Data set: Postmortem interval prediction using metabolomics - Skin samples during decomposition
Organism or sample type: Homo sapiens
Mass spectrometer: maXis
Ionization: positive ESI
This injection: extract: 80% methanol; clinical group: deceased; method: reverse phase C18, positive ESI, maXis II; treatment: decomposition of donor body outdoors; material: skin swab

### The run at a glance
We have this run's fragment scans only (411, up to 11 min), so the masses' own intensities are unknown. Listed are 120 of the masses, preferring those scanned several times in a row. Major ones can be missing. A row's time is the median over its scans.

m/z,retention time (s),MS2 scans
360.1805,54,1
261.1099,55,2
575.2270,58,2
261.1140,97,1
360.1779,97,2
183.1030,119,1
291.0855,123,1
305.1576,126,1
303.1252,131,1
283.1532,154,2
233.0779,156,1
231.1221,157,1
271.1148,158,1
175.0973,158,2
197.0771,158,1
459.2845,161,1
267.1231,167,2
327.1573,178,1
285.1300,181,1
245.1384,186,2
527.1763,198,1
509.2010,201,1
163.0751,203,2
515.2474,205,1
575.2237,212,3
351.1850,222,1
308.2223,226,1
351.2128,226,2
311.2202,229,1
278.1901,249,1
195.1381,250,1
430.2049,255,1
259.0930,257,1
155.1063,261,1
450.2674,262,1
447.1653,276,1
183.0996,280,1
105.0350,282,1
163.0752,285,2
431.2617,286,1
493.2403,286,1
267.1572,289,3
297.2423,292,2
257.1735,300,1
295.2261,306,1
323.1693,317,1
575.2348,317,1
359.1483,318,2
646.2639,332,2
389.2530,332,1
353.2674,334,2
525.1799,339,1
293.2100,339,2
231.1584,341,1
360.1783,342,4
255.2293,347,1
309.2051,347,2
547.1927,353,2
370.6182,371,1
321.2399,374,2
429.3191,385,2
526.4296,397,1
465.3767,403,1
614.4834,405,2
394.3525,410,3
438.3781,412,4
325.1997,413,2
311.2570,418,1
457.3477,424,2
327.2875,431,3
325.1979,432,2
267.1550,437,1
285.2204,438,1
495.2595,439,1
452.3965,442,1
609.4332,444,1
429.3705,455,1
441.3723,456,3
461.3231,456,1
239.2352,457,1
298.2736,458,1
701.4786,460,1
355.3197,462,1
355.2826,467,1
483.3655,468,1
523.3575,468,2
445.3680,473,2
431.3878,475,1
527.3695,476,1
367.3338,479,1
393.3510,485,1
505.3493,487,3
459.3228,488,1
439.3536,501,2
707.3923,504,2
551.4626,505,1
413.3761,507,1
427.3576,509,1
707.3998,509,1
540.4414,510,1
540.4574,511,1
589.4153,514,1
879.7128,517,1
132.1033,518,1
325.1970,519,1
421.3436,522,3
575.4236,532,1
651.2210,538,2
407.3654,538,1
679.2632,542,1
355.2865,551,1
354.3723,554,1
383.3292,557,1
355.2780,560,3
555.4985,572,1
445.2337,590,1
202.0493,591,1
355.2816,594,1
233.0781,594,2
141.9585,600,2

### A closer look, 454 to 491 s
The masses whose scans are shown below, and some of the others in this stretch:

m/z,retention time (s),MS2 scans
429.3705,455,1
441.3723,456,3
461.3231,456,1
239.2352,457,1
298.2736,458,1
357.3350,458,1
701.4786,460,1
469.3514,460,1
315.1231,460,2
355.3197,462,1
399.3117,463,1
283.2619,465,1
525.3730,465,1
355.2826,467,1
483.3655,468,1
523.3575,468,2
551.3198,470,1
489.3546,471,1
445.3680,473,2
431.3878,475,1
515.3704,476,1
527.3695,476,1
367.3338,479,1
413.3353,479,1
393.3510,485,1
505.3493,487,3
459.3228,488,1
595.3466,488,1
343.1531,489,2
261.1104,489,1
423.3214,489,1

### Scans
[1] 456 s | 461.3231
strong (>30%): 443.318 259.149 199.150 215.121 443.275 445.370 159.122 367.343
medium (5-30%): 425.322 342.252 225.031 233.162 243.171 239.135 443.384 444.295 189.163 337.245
Best ion formula, uncertain: C28H45O5+. A better scan would help confirm this. Much of the strong signal is not assigned to this ion.

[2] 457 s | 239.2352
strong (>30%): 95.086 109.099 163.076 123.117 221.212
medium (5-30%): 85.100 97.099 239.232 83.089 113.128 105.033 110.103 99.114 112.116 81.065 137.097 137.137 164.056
Ion formula C16H31O+; adduct and structure open. A better scan would help confirm this. Much of the strong signal is not assigned to this ion.

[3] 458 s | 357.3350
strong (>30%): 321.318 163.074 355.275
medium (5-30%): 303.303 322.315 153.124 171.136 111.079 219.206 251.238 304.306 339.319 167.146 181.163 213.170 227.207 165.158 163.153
Best ion formula, uncertain: C22H45O3+. Much of the strong signal is not assigned to this ion.

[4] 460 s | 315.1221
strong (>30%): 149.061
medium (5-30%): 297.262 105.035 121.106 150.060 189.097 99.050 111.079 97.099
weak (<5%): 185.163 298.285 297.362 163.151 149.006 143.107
Likely Diethylene glycol dibenzoate, O=C(OCCOCCOC(=O)c1ccccc1)c1ccccc1 (C18H18O5, [M+H]+).
Possible structures for C18H18O5 [M+H]+ (probability):
- Diethylene glycol dibenzoate, O=C(OCCOCCOC(=O)c1ccccc1)c1ccccc1: 0.72
- other: 0.28
Assigned peaks:
- 97.099: C7H13+
- 111.079: C7H11O+
- 149.061: C9H9O2+ (piece *CCOC(=O)c1ccccc1)

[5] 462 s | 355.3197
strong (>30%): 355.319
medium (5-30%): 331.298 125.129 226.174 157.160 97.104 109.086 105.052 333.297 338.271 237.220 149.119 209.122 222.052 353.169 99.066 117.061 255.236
Best ion formula, uncertain: C22H43O3+.

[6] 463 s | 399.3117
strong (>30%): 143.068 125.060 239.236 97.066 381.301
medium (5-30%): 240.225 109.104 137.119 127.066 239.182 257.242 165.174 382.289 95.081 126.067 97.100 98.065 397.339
Best ion formula, uncertain: C23H43O5+. A better scan would help confirm this.
Assigned peaks:
- 97.066: C6H9O+
- 97.100: C7H13+
- 125.060: C7H9O2+
- 239.236: C16H31O+
- 381.301: C23H41O4+ (loss of H2O)

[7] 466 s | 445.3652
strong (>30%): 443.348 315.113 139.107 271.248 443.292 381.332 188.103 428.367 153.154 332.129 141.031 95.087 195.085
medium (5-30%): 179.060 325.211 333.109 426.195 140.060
Best ion formula, uncertain: C29H49O3+. Much of the strong signal is not assigned to this ion.

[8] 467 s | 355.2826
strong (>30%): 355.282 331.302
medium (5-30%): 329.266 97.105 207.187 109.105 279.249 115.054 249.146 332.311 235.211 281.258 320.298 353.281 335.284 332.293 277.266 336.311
Best ion formula, uncertain: C21H39O4+. A better scan would help confirm this. Much of the strong signal is not assigned to this ion.

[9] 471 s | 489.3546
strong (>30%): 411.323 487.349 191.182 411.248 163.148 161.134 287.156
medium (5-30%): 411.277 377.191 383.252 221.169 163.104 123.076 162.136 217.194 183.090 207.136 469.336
Best ion formula, uncertain: C30H49O5+. Much of the strong signal is not assigned to this ion.

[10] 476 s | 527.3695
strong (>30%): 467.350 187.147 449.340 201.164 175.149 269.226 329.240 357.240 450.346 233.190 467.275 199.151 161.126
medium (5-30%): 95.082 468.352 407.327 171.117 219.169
Best ion formula, uncertain: C33H51O5+.
Possible structures for C33H50O5 [M+H]+ (probability):
- COC(=O)C12CCC3(C)C(=CCC4C5(C)CCC(=O)C(C)(C)C5CCC43C)C1CC(C)(C)C(OC(C)=O)C2: 0.19
- COC(=O)C12CCC3(C)C(=CCC4C5(C)CCC(=O)C(C)(C)C5CCC43C)C1CC(C)(C)CC2OC(C)=O: 0.05
- other: 0.76
Assigned peaks:
- 171.117: C13H15+
- 175.149: C13H19+
- 187.147: C14H19+
- 201.164: C15H21+
- 233.190: C16H25O+
- 269.226: C20H29+
- 357.240: C23H33O3+
- 407.327: C29H43O+
- 449.340: C31H45O2+ (loss of C2H6O3)
- 467.350: C31H47O3+ (loss of C2H4O2)

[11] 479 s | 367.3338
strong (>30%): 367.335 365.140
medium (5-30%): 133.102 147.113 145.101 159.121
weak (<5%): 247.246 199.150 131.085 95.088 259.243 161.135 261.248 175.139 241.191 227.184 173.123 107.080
Ion formula C27H43+; adduct and structure open.

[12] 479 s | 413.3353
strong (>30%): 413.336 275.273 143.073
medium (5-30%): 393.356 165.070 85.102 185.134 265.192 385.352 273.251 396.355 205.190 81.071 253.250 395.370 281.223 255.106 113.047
Small ions: 85.102 C6H13+, 81.071 C6H9+.

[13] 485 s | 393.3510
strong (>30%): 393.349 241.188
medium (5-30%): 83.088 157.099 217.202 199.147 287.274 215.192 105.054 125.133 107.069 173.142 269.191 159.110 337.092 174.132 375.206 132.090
Best ion formula, uncertain: C29H45+. A better scan would help confirm this. Much of the strong signal is not assigned to this ion.

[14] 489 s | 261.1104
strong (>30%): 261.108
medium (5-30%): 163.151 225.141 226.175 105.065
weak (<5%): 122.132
Ion formula C13H18NaO4+; adduct and structure open. This ion alone may not settle the call.

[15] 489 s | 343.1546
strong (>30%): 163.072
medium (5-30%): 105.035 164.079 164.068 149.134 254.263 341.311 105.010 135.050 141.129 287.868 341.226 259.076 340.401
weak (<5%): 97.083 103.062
Ion formula C20H23O5+; adduct and structure open. A better scan would help confirm this. Much of the strong signal is not assigned to this ion.

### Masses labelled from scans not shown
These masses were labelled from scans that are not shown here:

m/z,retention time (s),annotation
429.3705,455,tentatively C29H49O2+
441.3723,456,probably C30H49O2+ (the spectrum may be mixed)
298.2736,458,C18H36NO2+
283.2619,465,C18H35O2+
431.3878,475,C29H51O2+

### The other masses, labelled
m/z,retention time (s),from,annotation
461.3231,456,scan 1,tentatively C28H45O5+ (the spectrum may be mixed)
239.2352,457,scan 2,probably C16H31O+ (the spectrum may be mixed)
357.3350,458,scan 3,tentatively C22H45O3+ (the spectrum may be mixed)
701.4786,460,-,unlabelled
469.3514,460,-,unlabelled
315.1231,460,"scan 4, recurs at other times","likely Diethylene glycol dibenzoate, C18H18O5 [M+H]+, usually a lab contaminant (perhaps background, or a peak's tail)"
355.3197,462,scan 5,tentatively C22H43O3+
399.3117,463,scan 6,tentatively C23H43O5+
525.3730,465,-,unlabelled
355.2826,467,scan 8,tentatively C21H39O4+ (the spectrum may be mixed)
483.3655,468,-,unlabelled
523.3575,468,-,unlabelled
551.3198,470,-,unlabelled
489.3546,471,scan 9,tentatively C30H49O5+ (the spectrum may be mixed)
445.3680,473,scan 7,tentatively C29H49O3+ (the spectrum may be mixed)
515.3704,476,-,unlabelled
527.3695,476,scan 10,tentatively C33H51O5+
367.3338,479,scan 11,probably C27H43+
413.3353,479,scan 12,unlabelled
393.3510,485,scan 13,tentatively C29H45+ (the spectrum may be mixed)
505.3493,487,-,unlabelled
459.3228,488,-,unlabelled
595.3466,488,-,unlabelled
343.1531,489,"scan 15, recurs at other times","probably C20H23O5+ (the spectrum may be mixed) (perhaps background, or a peak's tail)"
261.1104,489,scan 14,probably C13H18NaO4+
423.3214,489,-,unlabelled